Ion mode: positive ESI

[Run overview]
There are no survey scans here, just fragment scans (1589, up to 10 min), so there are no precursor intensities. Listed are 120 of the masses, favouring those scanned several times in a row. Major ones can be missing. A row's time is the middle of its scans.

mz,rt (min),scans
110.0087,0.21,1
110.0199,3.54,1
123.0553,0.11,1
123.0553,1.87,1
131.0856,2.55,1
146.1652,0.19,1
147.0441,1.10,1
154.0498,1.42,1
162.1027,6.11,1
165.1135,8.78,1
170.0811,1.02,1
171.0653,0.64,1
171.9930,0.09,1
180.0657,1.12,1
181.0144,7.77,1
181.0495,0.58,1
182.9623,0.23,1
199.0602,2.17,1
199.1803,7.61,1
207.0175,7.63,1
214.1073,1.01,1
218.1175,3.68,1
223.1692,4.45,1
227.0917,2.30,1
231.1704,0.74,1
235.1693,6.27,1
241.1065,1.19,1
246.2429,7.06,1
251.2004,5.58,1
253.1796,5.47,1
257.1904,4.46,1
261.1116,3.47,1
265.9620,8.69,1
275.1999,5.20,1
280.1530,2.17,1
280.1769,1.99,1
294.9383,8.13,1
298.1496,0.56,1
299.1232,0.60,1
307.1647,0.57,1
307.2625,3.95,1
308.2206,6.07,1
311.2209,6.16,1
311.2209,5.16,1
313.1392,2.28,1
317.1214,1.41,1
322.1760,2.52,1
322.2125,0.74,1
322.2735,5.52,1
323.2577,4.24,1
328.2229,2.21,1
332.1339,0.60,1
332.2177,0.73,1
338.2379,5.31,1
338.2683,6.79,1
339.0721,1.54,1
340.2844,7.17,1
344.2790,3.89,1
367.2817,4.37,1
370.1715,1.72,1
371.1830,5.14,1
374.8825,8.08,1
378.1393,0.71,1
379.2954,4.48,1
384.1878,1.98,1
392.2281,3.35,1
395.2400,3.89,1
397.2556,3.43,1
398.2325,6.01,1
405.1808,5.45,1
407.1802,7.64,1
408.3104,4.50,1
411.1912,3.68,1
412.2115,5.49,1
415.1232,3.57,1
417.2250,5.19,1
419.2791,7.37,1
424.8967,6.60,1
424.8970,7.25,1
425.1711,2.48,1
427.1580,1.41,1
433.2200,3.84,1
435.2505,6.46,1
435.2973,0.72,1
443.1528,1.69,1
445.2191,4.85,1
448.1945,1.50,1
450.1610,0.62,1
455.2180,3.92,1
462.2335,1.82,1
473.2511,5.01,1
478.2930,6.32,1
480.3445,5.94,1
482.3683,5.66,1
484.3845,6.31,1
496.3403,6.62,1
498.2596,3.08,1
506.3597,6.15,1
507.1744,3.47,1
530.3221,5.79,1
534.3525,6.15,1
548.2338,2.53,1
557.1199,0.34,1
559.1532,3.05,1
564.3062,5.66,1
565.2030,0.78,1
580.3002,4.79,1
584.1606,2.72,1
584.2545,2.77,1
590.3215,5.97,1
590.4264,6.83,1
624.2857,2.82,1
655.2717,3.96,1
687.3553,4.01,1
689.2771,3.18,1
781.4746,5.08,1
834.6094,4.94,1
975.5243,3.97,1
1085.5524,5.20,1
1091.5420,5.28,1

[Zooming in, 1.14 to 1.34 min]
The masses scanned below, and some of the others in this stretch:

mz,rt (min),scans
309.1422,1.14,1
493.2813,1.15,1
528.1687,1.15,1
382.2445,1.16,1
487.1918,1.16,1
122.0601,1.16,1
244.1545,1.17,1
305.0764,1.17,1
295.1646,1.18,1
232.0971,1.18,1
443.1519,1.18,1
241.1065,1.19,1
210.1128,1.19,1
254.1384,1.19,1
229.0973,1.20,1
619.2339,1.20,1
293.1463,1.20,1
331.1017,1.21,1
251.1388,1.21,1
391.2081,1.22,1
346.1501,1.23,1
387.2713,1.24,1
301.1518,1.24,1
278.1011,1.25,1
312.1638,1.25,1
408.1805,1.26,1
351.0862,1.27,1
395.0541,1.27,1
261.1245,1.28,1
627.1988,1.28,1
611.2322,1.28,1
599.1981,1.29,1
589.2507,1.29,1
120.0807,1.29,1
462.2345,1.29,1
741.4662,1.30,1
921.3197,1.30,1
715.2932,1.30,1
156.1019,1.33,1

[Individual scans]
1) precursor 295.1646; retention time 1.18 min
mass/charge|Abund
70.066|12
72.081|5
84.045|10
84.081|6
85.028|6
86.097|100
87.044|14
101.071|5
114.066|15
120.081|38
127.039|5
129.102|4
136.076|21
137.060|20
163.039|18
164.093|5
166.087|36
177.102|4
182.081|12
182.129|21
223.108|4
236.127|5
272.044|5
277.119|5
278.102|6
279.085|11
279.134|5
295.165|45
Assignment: [M+H]+ of C15H22N2O4; a weak lead is H-Leu-Tyr-OH, CC(C)CC(N)C(=O)NC(Cc1ccc(O)cc1)C(=O)O or something close to it. Confidence 0.69. Likely class: Carboxylic acids and derivatives.
Peaks:
- m/z 295.165 C15H23N2O4+ precursor
- m/z 279.134 C14H19N2O4+ (CH4 lost)
- m/z 236.127 C13H18NO3+ (C2H5NO lost)
- m/z 182.081 C9H12NO3+
- m/z 177.102 C10H13N2O+
- m/z 166.087 C9H12NO2+
- m/z 163.039 C9H7O3+
- m/z 137.060 C8H9O2+
- m/z 136.076 C8H10NO+
- m/z 129.102 C6H13N2O+
- m/z 127.039 C6H7O3+
- m/z 120.081 C8H10N+
- m/z 101.071 C4H9N2O+
- m/z 87.044 C4H7O2+
- m/z 86.097 C5H12N+
- m/z 85.028 C4H5O2+
- m/z 84.081 C5H10N+
- m/z 84.045 C4H6NO+
- m/z 72.081 C4H10N+
- m/z 70.066 C4H8N+

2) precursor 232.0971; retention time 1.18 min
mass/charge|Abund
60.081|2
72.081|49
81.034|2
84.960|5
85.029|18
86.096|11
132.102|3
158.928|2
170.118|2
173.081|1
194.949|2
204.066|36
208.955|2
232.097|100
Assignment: Best ion formula, uncertain: C13H14NO3+. This spectrum alone may not be enough to confirm it.

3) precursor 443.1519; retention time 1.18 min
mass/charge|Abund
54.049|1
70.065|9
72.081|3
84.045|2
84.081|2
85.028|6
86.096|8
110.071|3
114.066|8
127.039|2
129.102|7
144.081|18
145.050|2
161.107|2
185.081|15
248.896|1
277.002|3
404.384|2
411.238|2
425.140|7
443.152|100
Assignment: [2M+H]+ of C8H15NO4S; best candidate, uncertain: N-lactoyl-Methionine, CSCCC(NC(=O)C(C)O)C(=O)O. Confidence 0.62. Likely class: Carboxylic acids and derivatives. This ion alone may not settle the call.
Peaks:
- m/z 443.152 C16H31N2O8S2+ precursor
- m/z 425.140 C16H29N2O7S2+ (H2O lost)
- m/z 185.081 C9H13O4+
- m/z 161.107 C10H13N2+
- m/z 145.050 C6H9O4+
- m/z 144.081 C10H10N+
- m/z 129.102 C6H13N2O+
- m/z 127.039 C6H7O3+
- m/z 86.096 C5H12N+
- m/z 85.028 C4H5O2+
- m/z 84.081 C5H10N+
- m/z 84.045 C4H6NO+
- m/z 72.081 C4H10N+
- m/z 70.065 C4H8N+

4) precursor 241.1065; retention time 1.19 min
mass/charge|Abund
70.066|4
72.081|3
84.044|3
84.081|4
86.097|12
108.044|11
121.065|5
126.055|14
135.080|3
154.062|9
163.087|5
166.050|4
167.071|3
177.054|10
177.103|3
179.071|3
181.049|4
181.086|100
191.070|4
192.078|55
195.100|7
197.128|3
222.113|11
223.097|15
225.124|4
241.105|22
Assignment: Precursor loses H2O to 223.097, C2H4O2 to 181.086. Small ions: 86.097 C5H12N+.

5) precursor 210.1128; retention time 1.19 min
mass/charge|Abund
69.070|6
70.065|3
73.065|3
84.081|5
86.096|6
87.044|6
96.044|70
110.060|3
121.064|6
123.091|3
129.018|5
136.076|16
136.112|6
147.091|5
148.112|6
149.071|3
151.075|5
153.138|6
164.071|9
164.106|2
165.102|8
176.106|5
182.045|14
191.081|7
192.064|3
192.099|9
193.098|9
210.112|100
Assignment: Composition C11H16NO3+; not identified further. Confidence 0.97.
Peaks:
- m/z 210.112 C11H16NO3+ precursor
- m/z 164.071 C9H10NO2+ (C2H6O lost)
- m/z 151.075 C9H11O2+ (C2H5NO lost)
- m/z 148.112 C10H14N+ (CH2O3 lost)
- m/z 136.112 C9H14N+ (C2H2O3 lost)
- m/z 136.076 C8H10NO+ (C3H6O2 lost)
- m/z 121.064 C8H9O+ (C3H7NO2 lost)
- m/z 96.044 C5H6NO+
- m/z 87.044 C4H7O2+
- m/z 86.096 C5H12N+
- m/z 84.081 C5H10N+
- m/z 69.070 C5H9+

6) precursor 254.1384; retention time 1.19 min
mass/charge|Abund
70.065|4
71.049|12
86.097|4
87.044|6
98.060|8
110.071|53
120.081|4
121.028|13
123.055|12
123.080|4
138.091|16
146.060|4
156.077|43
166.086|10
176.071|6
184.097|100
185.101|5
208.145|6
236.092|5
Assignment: Best ion formula, uncertain: C13H20NO4+. Confidence 0.51.
Peaks:
- m/z 184.097 C9H14NO3+ (C4H6O lost)
- m/z 176.071 C10H10NO2+
- m/z 166.086 C9H12NO2+ (C4H8O2 lost)
- m/z 138.091 C8H12NO+
- m/z 121.028 C7H5O2+
- m/z 98.060 C5H8NO+
- m/z 87.044 C4H7O2+
- m/z 86.097 C5H12N+
- m/z 71.049 C4H7O+

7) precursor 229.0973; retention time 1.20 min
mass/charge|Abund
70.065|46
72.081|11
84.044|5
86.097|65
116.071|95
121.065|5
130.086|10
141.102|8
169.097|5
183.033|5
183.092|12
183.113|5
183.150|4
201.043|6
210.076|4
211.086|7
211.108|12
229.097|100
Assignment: Composition C13H13N2O2+; not identified further.

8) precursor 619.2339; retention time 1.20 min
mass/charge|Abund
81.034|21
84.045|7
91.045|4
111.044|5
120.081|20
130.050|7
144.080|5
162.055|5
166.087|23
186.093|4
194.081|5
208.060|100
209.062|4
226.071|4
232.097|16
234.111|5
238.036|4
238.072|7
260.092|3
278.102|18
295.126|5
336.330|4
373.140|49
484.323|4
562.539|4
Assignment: Small ions: 144.080 C10H10N+, 130.050 C5H8NO3+, 120.081 C8H10N+, 84.045 C4H6NO+, 81.034 C5H5O+.

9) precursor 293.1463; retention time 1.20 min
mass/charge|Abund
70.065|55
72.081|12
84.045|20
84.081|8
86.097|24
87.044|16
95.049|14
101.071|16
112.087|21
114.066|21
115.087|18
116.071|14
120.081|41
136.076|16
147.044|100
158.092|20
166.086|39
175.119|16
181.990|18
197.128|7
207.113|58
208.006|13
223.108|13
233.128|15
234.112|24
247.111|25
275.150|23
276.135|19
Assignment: Small ions: 158.092 C6H12N3O2+, 136.076 C8H10NO+, 120.081 C8H10N+, 116.071 C5H10NO2+, 115.087 C5H11N2O+, 101.071 C4H9N2O+, 87.044 C4H7O2+, 86.097 C5H12N+, 84.081 C5H10N+, 84.045 C4H6NO+, 72.081 C4H10N+, 70.065 C4H8N+.

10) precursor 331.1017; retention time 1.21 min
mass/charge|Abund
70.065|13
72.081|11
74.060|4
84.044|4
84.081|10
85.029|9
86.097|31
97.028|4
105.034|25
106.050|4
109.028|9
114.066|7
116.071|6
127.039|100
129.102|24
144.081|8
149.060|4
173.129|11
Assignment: Small ions: 144.081 C10H10N+, 116.071 C5H10NO2+, 109.028 C6H5O2+, 86.097 C5H12N+, 85.029 C4H5O2+, 84.081 C5H10N+, 72.081 C4H10N+, 70.065 C4H8N+.

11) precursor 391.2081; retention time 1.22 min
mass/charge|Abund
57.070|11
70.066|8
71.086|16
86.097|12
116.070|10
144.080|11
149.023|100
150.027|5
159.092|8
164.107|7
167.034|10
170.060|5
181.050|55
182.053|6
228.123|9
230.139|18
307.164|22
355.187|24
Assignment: Precursor loses 2 H2O to 355.187. Small ions: 164.107 C10H14NO+, 159.092 C10H11N2+, 144.080 C10H10N+, 116.070 C5H10NO2+, 86.097 C5H12N+, 71.086 C5H11+, 70.066 C4H8N+, 57.070 C4H9+.

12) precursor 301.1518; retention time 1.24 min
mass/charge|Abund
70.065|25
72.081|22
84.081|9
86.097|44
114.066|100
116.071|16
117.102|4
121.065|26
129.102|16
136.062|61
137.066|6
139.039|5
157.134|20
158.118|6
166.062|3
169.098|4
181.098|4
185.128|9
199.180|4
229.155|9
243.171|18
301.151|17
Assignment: Best ion formula, uncertain: C15H22N2NaO3+. This spectrum alone may not be enough to confirm it. Confidence 0.71.
Candidates for C15H22N2O3 [M+Na]+, with the chance of each:
- H-Leu-Phe-OH, CC(C)CC(N)C(=O)NC(Cc1ccccc1)C(=O)O, p=0.04
- H-Ile-Phe, CCC(C)C(N)C(=O)NC(Cc1ccccc1)C(=O)O, p=0.03
- Phenylalanylisoleucine, CCC(C)C(NC(=O)C(N)Cc1ccccc1)C(=O)O, p=0.03
- none of these, p=0.90
Peaks:
- m/z 301.151 C15H22N2NaO3+ precursor
- m/z 229.155 C11H21N2O3+ (C4HNa lost)
- m/z 185.128 C9H17N2O2+
- m/z 158.118 C8H16NO2+
- m/z 157.134 C8H17N2O+
- m/z 139.039 C7H7O3+
- m/z 129.102 C6H13N2O+
- m/z 121.065 C8H9O+
- m/z 117.102 C5H13N2O+
- m/z 86.097 C5H12N+
- m/z 84.081 C5H10N+
- m/z 72.081 C4H10N+
- m/z 70.065 C4H8N+

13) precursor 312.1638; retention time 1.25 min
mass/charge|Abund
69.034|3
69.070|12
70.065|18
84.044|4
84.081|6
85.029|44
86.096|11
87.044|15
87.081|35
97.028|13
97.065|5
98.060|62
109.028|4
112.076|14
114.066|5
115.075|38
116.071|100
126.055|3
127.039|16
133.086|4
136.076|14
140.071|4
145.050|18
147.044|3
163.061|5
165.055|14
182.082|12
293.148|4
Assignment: Candidate ion formulas, none certain: C12H26NO8+, score 0.51. Assuming C12H26NO8+: peaks explained: 182.082 C9H12NO3+, 165.055 C9H9O3+, 163.061 C6H11O5+, 145.050 C6H9O4+, 127.039 C6H7O3+, 115.075 C6H11O2+, 97.065 C6H9O+, 97.028 C5H5O2+, 87.081 C5H11O+, 87.044 C4H7O2+, 85.029 C4H5O2+, 69.070 C5H9+.

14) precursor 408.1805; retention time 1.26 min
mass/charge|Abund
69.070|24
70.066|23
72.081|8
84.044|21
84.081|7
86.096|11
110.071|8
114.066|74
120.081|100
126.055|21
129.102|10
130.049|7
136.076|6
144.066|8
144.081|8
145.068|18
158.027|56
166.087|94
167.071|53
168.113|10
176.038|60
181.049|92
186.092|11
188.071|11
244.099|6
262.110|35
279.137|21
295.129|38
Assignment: Precursor loses C5H7NO3 to 279.137. Small ions: 144.081 C10H10N+, 144.066 C6H10NO3+, 136.076 C8H10NO+, 130.049 C5H8NO3+, 120.081 C8H10N+, 114.066 C4H8N3O+, 110.071 C5H8N3+, 86.096 C5H12N+, 84.081 C5H10N+, 84.044 C4H6NO+, 72.081 C4H10N+, 70.066 C4H8N+, 69.070 C5H9+. Candidate ion formulas, none certain: C16H30N3O7S+, score 0.13.

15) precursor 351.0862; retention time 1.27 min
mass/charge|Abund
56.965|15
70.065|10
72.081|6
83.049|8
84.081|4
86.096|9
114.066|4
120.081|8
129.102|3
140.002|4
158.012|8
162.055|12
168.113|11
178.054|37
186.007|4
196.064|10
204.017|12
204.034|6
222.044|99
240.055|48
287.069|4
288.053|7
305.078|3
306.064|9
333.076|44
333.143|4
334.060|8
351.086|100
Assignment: Precursor loses H2O to 333.076, C5H7NO3 to 222.044. Small ions: 120.081 C8H10N+, 86.096 C5H12N+, 72.081 C4H10N+, 70.065 C4H8N+. Candidate ion formulas, none certain: C12H19N2O8S+, score 0.27.

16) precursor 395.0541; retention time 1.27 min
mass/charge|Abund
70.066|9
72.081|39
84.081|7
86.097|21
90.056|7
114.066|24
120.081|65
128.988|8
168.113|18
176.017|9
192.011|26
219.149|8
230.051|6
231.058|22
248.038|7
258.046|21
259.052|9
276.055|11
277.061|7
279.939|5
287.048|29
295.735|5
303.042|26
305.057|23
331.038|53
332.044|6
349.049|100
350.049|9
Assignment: Precursor loses CH2O2 to 349.049, CH2O2 + H2O to 331.038. Candidate ion formulas, none certain: C16H15N2O8S+, score 0.87. If right, neutral C16H14N2O8S, [M+H]+. Assuming C16H15N2O8S+: assigned product ions: 349.049 C15H13N2O6S+, 331.038 C15H11N2O5S+, 303.042 C14H11N2O4S+, 287.048 C14H11N2O3S+, 248.038 C12H10NO3S+, 231.058 C12H11N2OS+, 192.011 C9H6NO2S+, 176.017 C9H6NOS+, 120.081 C8H10N+, 90.056 C3H8NO2+, 70.066 C4H8N+.

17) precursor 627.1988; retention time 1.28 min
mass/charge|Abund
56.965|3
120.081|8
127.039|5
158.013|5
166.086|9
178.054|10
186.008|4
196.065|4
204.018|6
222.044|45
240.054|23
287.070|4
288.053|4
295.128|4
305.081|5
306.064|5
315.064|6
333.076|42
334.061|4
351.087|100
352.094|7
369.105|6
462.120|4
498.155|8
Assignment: Small ions: 120.081 C8H10N+. Candidate ion formulas, none certain: C20H40N2O18P+, score 0.09.

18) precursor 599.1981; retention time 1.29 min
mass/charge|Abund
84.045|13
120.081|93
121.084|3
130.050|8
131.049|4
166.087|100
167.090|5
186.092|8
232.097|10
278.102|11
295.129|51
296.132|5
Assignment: Small ions: 130.050 C5H8NO3+, 120.081 C8H10N+, 84.045 C4H6NO+.

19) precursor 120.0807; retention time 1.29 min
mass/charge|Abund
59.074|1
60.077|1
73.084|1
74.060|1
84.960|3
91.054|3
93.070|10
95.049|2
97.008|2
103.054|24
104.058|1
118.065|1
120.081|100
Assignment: Composition C8H10N+; not identified further. Confidence 1.00.
Peaks:
- m/z 120.081 C8H10N+ precursor
- m/z 103.054 C8H7+ (NH3 lost)
- m/z 93.070 C7H9+ (HCN lost)
- m/z 91.054 C7H7+ (CH3N lost)

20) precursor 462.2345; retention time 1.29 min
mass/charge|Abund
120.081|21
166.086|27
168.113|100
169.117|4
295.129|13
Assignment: [2M+NH4]+ of C11H14N2O3; a weak lead is Glycyl-phenylalanine, NCC(=O)NC(Cc1ccccc1)C(=O)O or something close to it. This ion alone may not settle the call. Confidence 0.57.
Peaks:
- m/z 295.129 C14H19N2O5+
- m/z 168.113 C8H14N3O+
- m/z 166.086 C9H12NO2+
- m/z 120.081 C8H10N+

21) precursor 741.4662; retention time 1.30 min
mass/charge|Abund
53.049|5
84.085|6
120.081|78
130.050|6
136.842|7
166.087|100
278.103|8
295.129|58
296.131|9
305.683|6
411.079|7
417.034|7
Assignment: Small ions: 130.050 C5H8NO3+, 120.081 C8H10N+.

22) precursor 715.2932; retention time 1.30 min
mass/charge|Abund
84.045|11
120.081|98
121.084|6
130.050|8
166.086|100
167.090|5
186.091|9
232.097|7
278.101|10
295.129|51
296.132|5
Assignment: Small ions: 130.050 C5H8NO3+, 120.081 C8H10N+, 84.045 C4H6NO+.

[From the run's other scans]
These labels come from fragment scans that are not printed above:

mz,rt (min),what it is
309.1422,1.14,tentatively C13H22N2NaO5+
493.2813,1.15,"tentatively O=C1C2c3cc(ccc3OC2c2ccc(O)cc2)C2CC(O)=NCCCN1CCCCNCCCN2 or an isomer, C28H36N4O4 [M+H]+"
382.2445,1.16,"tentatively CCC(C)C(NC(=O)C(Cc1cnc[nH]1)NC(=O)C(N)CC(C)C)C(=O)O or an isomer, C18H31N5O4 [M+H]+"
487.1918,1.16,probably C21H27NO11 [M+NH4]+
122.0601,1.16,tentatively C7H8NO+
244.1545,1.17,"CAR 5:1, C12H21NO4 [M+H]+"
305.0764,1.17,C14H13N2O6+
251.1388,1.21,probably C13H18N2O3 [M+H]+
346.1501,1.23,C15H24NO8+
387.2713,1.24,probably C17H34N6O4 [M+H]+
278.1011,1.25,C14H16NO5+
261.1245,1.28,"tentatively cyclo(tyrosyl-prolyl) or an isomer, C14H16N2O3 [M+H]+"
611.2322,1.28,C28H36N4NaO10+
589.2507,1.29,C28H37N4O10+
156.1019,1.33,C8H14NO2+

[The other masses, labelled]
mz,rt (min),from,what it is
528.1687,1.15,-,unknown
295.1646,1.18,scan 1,"tentatively H-Leu-Tyr-OH or an isomer, C15H22N2O4 [M+H]+"
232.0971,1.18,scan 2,tentatively C13H14NO3+
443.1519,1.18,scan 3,"tentatively N-lactoyl-Methionine, C8H15NO4S [2M+H]+"
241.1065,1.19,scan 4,unknown
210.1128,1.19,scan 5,C11H16NO3+
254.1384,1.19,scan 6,tentatively C13H20NO4+
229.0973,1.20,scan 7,probably C13H13N2O2+
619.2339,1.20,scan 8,unknown
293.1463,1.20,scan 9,unknown
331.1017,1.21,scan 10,unknown
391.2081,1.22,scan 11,unknown
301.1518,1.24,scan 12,tentatively C15H22N2NaO3+
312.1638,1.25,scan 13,unknown
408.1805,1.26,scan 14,unknown
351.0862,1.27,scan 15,unknown
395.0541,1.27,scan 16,unknown
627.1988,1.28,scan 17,unknown
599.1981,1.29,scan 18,unknown
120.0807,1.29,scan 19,C8H10N+
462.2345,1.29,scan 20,"tentatively Glycyl-phenylalanine or an isomer, C11H14N2O3 [2M+NH4]+"
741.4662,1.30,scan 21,unknown
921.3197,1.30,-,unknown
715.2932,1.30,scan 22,unknown